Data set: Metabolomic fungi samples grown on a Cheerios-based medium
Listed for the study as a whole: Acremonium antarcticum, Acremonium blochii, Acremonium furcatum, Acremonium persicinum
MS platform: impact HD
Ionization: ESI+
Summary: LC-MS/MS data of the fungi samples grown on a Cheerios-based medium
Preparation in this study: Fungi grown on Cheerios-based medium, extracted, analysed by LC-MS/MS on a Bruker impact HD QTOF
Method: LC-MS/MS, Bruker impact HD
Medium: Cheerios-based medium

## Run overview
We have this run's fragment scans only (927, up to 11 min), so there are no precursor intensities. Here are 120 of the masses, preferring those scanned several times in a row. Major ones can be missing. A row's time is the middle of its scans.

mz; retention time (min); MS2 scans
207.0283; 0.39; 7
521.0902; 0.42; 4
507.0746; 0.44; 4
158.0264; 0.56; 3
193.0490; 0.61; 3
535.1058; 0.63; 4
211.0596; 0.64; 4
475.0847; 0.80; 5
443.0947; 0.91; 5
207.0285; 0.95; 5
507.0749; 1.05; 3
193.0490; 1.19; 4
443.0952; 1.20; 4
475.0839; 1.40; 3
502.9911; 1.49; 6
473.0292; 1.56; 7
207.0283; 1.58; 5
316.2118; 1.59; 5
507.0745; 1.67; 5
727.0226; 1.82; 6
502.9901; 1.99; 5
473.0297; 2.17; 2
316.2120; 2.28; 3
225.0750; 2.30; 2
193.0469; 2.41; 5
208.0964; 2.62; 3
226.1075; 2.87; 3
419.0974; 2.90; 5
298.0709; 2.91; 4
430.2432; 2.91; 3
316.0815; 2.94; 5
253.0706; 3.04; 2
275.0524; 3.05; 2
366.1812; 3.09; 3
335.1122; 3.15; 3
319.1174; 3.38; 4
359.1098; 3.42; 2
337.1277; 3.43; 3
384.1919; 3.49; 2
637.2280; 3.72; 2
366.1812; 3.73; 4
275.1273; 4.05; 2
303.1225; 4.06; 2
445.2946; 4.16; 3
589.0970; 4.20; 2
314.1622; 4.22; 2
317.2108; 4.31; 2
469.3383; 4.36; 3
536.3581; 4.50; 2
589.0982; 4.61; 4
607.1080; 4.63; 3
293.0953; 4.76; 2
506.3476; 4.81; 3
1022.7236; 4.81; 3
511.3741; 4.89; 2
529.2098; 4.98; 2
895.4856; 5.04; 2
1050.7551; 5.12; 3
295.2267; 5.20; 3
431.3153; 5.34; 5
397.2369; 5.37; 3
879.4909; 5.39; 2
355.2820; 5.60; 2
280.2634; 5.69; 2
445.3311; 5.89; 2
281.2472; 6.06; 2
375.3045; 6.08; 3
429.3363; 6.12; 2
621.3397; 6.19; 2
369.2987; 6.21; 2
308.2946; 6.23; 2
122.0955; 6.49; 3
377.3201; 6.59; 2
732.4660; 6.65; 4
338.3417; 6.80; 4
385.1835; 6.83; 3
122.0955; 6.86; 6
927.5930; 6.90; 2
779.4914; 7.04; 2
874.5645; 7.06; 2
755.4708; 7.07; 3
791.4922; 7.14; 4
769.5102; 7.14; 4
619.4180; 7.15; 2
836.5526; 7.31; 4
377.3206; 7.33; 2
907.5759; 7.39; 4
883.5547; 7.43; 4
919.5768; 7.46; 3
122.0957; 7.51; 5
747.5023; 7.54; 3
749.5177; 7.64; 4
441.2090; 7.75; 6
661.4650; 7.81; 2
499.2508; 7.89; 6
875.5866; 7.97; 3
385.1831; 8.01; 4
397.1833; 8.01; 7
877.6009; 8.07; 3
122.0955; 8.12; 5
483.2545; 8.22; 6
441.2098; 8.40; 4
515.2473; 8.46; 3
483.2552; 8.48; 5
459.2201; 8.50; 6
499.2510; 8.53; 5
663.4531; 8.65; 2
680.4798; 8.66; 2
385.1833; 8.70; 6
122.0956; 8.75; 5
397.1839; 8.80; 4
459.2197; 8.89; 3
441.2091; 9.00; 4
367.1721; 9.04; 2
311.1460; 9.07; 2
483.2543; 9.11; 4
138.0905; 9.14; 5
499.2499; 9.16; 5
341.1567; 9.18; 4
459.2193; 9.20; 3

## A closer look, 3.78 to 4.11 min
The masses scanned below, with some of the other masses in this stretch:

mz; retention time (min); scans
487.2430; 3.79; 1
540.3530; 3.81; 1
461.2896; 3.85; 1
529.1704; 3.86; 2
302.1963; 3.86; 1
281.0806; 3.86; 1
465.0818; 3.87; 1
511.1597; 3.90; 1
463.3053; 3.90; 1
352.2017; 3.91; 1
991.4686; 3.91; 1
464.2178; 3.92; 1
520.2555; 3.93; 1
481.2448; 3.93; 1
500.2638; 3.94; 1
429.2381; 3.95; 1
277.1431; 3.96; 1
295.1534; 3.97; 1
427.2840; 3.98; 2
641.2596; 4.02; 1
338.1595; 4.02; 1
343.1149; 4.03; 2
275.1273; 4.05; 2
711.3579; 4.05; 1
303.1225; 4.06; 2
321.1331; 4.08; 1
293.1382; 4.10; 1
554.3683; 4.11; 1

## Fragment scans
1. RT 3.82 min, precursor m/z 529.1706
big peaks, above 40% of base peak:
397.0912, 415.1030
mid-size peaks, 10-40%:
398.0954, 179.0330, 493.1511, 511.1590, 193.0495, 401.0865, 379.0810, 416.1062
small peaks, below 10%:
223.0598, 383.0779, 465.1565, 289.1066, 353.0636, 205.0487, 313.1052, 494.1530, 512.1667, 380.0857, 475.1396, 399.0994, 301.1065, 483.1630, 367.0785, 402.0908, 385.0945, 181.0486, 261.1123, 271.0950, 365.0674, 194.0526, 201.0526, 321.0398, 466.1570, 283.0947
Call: Fragments: 511.1590 C27H27O10+, 397.0912 C21H17O8+, 193.0495 C10H9O4+, 179.0330 C9H7O4+. Tentative composition C27H29O11+. Estimated probability 0.57.
Candidates for C27H28O11 [M+H]+, with the chance of each: COc1cccc2c1C(=O)c1c(O)c3c(c(O)c1C2=O)CC(O)(C(=O)CO)CC3OC1CCC(O)C(C)O1, p=20% | COc1cccc2c1C(=O)c1c(O)c3c(c(O)c1C2=O)CC(O)(C(=O)CO)CC3OC1CC(O)CC(C)O1, p=4% | other, p=76%

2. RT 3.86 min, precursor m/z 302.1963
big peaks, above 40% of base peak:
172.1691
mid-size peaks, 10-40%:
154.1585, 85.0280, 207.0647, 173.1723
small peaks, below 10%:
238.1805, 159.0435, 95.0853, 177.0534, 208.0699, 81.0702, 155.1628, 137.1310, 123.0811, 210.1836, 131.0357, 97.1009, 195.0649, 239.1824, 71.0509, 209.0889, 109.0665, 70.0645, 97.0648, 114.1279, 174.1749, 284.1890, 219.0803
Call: Assigned product ions: 172.1691 C10H22NO+, 159.0435 C10H7O2+, 154.1585 C10H20N+, 85.0280 C4H5O2+. Ion C15H28NO5+, likely [M+H]+ of C15H27NO5; structure open. Estimated probability 0.93.
Candidates for C15H27NO5 [M+H]+, with the chance of each: 2-hydroxy-5-oxo-5-(3-oxodecan-2-ylamino)pentanoic acid, CCCCCCCC(=O)C(C)NC(=O)CCC(O)C(=O)O (in silico), p=11% | other, p=89%

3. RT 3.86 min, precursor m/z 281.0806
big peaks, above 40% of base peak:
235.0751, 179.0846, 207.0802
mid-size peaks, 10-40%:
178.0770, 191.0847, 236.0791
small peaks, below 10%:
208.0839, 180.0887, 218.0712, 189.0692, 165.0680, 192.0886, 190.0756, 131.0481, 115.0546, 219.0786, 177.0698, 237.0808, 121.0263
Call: Composition C17H13O4+; not identified further. Estimated probability 1.00.

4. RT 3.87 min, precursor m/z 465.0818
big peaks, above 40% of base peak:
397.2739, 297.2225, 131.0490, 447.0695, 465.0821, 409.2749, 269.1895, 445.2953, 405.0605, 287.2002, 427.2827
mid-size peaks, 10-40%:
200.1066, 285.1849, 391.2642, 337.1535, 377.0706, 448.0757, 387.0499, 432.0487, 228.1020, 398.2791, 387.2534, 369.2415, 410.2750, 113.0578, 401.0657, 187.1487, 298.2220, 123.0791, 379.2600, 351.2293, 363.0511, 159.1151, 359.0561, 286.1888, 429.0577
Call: Tentative composition C24H17O10+. Some main peaks are unassigned, so the spectrum may be mixed.

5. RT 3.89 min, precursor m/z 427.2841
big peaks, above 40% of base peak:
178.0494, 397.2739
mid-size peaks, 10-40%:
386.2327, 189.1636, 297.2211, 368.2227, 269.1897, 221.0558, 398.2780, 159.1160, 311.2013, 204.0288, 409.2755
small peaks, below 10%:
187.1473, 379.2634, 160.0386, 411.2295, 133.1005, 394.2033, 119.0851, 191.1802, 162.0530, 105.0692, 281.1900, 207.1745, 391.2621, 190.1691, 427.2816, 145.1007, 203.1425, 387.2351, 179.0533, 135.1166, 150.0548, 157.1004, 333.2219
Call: Tentative composition C27H39O4+. Some main peaks are unassigned, so the spectrum may be mixed.

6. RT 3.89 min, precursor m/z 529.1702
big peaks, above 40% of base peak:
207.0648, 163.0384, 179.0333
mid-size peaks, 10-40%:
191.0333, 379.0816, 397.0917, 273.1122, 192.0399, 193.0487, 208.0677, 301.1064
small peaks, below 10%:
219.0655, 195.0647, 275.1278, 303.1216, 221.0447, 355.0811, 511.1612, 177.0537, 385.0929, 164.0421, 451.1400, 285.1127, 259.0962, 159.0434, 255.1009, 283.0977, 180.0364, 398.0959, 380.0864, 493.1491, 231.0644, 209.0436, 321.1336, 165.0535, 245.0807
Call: Tentatively COc1c(C)c2c(c(O)c1CC=C(C)CCC(=O)OC1c3cc(O)cc(O)c3C(=O)OC1(C)O)C(=O)OC2 (C27H28O11, [M+H]+). Estimated probability 0.67.
Candidates for C27H28O11 [M+H]+, with the chance of each: COc1c(C)c2c(c(O)c1CC=C(C)CCC(=O)OC1c3cc(O)cc(O)c3C(=O)OC1(C)O)C(=O)OC2, p=67% | other, p=33%

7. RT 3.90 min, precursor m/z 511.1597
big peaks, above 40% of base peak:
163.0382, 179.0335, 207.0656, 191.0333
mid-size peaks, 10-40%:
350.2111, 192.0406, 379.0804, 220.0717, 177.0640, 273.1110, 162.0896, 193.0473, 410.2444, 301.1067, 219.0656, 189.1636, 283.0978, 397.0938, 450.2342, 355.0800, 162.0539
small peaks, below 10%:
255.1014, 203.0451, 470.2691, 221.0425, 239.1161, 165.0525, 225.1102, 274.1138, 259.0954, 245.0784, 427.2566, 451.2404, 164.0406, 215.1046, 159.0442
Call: Elutes with scan 6, and the two masses fit one molecule, C27H28O11, as [M+H]+ there and [M+H-H2O]+ here. The ion is then C27H27O10+.
Candidates for C27H28O11 [M+H-H2O]+, with the chance of each: COc1c(C)c2c(c(O)c1CC=C(C)CCC(=O)OC1c3cc(O)cc(O)c3C(=O)OC1(C)O)C(=O)OC2, p=21% | other, p=79%

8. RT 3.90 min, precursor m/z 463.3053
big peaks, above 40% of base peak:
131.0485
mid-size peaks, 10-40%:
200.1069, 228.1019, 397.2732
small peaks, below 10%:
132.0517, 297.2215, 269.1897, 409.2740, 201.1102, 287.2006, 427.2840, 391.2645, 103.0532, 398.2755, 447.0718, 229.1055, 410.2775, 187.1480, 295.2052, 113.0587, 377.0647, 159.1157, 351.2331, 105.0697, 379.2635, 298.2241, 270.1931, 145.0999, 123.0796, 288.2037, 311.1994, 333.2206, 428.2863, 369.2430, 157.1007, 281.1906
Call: Tentative composition C27H43O6+. This ion alone may not settle the call. Estimated probability 0.70.

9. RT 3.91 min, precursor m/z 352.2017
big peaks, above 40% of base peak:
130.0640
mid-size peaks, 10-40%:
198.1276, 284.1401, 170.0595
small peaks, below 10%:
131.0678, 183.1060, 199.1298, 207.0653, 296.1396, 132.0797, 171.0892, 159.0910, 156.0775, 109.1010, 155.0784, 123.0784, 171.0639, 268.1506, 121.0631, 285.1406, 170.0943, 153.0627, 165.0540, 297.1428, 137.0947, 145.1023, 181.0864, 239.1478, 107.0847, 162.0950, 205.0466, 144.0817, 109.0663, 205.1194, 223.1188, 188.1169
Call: Diagnostic: 130.0640 indolylmethyl (quinolinium). Formula C21H25N3O2, ion [M+H]+. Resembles Deoxybrevianamide E (C=CC(C)(C)c1[nH]c2ccccc2c1CC1NC(=O)C2CCCN2C1=O) but not peak for peak; possibly an isomer.

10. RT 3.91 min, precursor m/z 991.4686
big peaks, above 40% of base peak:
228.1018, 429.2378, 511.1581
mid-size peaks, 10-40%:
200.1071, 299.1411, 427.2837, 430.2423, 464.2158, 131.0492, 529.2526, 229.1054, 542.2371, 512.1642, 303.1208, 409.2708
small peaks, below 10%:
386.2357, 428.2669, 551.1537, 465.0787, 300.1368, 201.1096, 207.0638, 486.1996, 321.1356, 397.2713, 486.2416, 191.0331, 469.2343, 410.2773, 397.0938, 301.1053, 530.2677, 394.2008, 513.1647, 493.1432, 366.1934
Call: Tentative composition C47H68N8NaO14+. This ion alone may not settle the call. Estimated probability 0.51.

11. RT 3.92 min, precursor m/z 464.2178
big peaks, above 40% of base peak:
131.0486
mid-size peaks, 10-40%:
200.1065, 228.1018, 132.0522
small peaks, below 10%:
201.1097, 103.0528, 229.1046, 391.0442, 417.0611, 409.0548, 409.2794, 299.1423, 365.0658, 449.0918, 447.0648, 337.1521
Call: Composition C26H30N3O5+; not identified further. Estimated probability 0.93. Class: Carboxylic acids and derivatives.

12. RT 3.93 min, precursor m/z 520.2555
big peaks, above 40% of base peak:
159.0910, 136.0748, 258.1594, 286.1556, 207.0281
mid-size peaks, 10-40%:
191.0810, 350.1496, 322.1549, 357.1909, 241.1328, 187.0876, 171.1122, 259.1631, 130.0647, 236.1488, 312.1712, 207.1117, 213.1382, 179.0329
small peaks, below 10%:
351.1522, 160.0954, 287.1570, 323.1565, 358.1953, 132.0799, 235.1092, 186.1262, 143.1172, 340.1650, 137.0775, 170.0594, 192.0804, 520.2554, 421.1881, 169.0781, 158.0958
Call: Tentative composition C28H34N5O5+. Estimated probability 0.83. Class: Carboxylic acids and derivatives.

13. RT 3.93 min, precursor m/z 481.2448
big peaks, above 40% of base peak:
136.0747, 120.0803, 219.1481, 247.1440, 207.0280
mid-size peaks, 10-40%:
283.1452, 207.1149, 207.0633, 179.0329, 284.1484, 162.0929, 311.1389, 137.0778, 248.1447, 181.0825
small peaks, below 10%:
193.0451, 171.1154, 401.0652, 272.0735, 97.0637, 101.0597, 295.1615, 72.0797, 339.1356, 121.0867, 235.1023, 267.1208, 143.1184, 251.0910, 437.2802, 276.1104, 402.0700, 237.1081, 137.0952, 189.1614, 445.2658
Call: Tentative composition C26H33N4O5+. This ion alone may not settle the call. Estimated probability 0.86.

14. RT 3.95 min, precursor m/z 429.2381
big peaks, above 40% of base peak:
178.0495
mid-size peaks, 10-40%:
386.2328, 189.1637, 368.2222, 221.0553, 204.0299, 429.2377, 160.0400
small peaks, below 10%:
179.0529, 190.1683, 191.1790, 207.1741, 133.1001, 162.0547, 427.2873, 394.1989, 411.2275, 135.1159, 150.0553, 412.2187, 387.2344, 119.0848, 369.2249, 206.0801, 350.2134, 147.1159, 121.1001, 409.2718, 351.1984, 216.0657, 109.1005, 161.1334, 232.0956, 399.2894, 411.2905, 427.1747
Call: Fragments: 386.2328 C23H32NO4+, 189.1637 C14H21+, 178.0495 C9H8NO3+. Ion C24H33N2O5+, likely [M+H]+ of C24H32N2O5; structure open. Estimated probability 0.99. Class: Isoindoles and derivatives.

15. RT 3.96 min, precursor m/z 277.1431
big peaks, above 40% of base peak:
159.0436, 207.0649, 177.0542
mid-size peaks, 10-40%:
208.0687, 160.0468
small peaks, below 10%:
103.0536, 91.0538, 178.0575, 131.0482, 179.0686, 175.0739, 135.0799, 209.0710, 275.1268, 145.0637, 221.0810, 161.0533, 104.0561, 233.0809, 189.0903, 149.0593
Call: Fragment formulas: 207.0649 C11H11O4+, 159.0436 C10H7O2+. Ion C16H21O4+, likely [M+H]+ of C16H20O4; structure open. Estimated probability 0.97. Class: Isocoumarans.
Candidates for C16H20O4 [M+H]+, with the chance of each: CCC(C)=CCc1c(O)c2c(c(C)c1OC)COC2=O (in silico), p=23% | other, p=77%

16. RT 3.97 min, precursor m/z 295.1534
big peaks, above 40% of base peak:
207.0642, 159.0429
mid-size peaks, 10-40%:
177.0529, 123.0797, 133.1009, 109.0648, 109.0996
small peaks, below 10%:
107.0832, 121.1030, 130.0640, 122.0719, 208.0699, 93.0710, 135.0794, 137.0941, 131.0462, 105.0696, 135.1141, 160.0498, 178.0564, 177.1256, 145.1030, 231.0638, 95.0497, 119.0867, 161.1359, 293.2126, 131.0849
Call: Tentative composition C16H23O5+. This ion alone may not settle the call. Estimated probability 0.89.

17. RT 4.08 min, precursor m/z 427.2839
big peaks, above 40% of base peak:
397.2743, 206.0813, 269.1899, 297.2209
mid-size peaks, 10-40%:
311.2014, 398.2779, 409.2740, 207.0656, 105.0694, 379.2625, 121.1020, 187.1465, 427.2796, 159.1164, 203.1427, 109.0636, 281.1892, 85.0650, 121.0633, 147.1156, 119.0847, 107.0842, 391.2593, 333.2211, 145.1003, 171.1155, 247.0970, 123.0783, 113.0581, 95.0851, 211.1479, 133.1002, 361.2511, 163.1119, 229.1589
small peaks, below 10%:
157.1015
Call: Tentative composition C27H39O4+. Estimated probability 0.86.
Candidates for C27H38O4 [M+H]+, with the chance of each: Azafrin, CC(C=CC=C(C)C=CC1(O)C(C)(C)CCCC1(C)O)=CC=CC=C(C)C=CC(=O)O, p=14% | other, p=86%

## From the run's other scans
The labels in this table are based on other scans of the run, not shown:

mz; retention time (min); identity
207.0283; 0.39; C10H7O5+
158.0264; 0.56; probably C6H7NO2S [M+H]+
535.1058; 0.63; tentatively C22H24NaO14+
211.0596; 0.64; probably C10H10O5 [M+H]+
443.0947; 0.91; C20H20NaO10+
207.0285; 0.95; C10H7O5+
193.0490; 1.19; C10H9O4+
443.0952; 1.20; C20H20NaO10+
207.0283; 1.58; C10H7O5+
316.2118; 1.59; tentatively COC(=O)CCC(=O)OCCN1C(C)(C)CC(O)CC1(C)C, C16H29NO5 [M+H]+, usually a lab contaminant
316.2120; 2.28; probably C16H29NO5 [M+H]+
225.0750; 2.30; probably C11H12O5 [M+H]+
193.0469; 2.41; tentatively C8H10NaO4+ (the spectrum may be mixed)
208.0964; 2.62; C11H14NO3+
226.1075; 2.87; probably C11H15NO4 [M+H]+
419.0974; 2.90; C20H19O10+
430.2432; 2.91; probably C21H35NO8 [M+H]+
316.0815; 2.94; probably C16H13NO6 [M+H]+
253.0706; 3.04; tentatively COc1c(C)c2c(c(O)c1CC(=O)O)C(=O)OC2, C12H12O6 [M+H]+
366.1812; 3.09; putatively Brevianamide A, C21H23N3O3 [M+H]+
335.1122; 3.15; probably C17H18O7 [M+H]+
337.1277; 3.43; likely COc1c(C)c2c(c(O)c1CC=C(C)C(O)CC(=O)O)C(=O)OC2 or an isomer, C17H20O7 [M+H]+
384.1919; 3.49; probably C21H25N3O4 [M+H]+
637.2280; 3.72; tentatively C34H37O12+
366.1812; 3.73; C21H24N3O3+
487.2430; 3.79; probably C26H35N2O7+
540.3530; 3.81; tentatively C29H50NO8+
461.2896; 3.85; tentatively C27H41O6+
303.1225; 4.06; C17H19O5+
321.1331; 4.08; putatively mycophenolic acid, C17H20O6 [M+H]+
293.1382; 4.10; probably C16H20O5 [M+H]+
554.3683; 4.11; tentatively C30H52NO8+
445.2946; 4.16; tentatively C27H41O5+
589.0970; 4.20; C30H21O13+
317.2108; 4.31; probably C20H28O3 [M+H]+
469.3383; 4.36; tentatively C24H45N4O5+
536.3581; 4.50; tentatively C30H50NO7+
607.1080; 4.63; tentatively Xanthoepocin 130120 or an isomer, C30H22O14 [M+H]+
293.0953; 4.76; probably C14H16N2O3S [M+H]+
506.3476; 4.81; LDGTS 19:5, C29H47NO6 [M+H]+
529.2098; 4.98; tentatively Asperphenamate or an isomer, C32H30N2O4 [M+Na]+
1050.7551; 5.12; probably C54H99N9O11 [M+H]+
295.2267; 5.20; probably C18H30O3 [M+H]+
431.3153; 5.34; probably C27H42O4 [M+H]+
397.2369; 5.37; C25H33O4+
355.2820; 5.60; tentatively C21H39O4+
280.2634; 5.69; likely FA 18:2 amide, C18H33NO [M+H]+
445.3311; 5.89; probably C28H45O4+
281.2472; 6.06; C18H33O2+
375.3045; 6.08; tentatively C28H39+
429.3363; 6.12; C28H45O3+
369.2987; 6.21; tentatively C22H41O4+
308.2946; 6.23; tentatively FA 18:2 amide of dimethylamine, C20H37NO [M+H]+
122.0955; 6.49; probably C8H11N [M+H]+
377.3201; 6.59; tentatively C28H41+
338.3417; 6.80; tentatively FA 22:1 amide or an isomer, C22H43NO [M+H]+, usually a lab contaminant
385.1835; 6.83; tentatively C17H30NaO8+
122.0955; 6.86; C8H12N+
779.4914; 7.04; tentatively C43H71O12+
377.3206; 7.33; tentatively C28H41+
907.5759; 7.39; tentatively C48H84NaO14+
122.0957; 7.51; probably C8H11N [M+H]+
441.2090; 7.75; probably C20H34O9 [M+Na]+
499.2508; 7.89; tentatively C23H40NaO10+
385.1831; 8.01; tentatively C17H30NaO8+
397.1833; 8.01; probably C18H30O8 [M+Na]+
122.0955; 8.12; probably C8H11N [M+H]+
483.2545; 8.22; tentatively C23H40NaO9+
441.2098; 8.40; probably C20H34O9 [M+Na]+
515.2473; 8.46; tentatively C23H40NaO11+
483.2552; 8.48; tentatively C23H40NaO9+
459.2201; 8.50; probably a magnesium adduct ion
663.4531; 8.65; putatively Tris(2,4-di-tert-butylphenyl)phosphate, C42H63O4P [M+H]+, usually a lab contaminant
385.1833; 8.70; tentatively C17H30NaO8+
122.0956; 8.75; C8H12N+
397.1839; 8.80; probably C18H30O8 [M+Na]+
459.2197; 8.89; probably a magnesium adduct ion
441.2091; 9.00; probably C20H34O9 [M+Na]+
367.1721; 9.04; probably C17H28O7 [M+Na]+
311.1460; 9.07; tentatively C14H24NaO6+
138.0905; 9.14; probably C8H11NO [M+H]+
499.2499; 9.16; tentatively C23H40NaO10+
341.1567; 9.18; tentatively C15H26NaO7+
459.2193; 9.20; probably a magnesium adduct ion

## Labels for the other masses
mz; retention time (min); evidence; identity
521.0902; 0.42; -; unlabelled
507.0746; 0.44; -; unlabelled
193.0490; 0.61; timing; probably [M+H-H2O]+ of the molecule that gives 211.0596 (C10H10O5)
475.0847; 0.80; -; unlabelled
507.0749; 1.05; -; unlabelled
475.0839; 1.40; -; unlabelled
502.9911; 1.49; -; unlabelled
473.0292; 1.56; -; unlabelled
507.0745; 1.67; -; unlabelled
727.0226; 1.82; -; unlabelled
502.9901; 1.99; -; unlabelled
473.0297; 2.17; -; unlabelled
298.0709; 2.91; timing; probably [M+H-H2O]+ of the molecule that gives 316.0815 (C16H13NO6)
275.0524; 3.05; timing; probably [M+Na]+ of the molecule that gives 253.0706 (tentatively COc1c(C)c2c(c(O)c1CC(=O)O)C(=O)OC2)
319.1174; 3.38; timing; probably [M+H-H2O]+ of the molecule that gives 337.1277 (C17H20O7)
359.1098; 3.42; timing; probably [M+Na]+ of the molecule that gives 337.1277 (C17H20O7)
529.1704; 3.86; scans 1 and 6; tentatively COc1c(C)c2c(c(O)c1CC=C(C)CCC(=O)OC1c3cc(O)cc(O)c3C(=O)OC1(C)O)C(=O)OC2, C27H28O11 [M+H]+
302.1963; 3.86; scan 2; probably C15H27NO5 [M+H]+
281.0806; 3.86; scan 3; C17H13O4+
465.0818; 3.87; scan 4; tentatively C24H17O10+ (the spectrum may be mixed)
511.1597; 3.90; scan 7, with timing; probably [M+H-H2O]+ of the molecule that gives 529.1704 (C27H28O11)
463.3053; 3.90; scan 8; tentatively C27H43O6+
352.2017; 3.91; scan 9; tentatively Deoxybrevianamide E or an isomer, C21H25N3O2 [M+H]+
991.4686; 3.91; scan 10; tentatively C47H68N8NaO14+
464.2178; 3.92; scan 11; C26H30N3O5+
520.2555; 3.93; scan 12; tentatively C28H34N5O5+
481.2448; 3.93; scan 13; tentatively C26H33N4O5+
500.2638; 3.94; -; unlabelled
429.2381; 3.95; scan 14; probably C24H32N2O5 [M+H]+
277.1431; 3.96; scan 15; probably C16H20O4 [M+H]+
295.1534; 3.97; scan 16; tentatively C16H23O5+
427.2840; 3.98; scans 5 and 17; tentatively C27H39O4+ (the spectrum may be mixed)
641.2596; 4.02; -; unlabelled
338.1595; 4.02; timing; probably [M+NH4]+ of the molecule that gives 321.1331 (putatively mycophenolic acid)
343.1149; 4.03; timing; probably [M+Na]+ of the molecule that gives 321.1331 (putatively mycophenolic acid)
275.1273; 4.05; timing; probably [M+H-H2O]+ of the molecule that gives 293.1382 (C16H20O5)
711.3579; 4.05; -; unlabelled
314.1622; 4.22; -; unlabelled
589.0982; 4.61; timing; probably [M+H-H2O]+ of the molecule that gives 607.1080 (tentatively Xanthoepocin 130120 or an isomer)
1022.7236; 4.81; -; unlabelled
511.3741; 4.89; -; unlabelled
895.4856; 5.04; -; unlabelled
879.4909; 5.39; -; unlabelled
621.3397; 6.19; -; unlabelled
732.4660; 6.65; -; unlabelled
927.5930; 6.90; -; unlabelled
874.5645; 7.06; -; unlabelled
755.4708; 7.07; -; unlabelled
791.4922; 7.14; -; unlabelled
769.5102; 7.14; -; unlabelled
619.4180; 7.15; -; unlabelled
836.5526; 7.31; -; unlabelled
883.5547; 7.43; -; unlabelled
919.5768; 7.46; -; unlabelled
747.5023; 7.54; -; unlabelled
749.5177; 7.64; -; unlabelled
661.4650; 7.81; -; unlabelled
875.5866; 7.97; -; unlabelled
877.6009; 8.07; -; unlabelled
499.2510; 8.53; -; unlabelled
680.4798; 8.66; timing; probably [M+NH4]+ of the molecule that gives 663.4531 (putatively Tris(2,4-di-tert-butylphenyl)phosphate), usually a lab contaminant
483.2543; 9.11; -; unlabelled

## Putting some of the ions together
- At 0.64 min, 2 masses probably come from one molecule, C10H10O5: 211.0596 [M+H]+ and 193.0490 [M+H-H2O]+.
- At 2.94 min, 2 masses probably come from one molecule, C16H13NO6: 316.0815 [M+H]+ and 298.0709 [M+H-H2O]+.
- At 3.04 min, 2 masses probably come from one molecule, tentatively COc1c(C)c2c(c(O)c1CC(=O)O)C(=O)OC2 (C12H12O6): 253.0706 [M+H]+ and 275.0524 [M+Na]+.
- At 3.43 min, 3 masses probably come from one molecule, likely COc1c(C)c2c(c(O)c1CC=C(C)C(O)CC(=O)O)C(=O)OC2 or an isomer (C17H20O7): 337.1277 [M+H]+, 359.1098 [M+Na]+ and 319.1174 [M+H-H2O]+.
- At 3.86 min, 2 masses probably come from one molecule, tentatively COc1c(C)c2c(c(O)c1CC=C(C)CCC(=O)OC1c3cc(O)cc(O)c3C(=O)OC1(C)O)C(=O)OC2 (C27H28O11): 529.1704 [M+H]+ and 511.1597 [M+H-H2O]+.
- At 4.08 min, 3 masses probably come from one molecule, putatively mycophenolic acid (C17H20O6): 321.1331 [M+H]+, 343.1149 [M+Na]+ and 338.1595 [M+NH4]+.
- At 4.10 min, 2 masses probably come from one molecule, C16H20O5: 293.1382 [M+H]+ and 275.1273 [M+H-H2O]+.
- At 4.63 min, 2 masses probably come from one molecule, tentatively Xanthoepocin 130120 or an isomer (C30H22O14): 607.1080 [M+H]+ and 589.0982 [M+H-H2O]+.
- At 8.65 min, 2 masses probably come from one molecule, putatively Tris(2,4-di-tert-butylphenyl)phosphate (C42H63O4P), usually a lab contaminant: 663.4531 [M+H]+ and 680.4798 [M+NH4]+.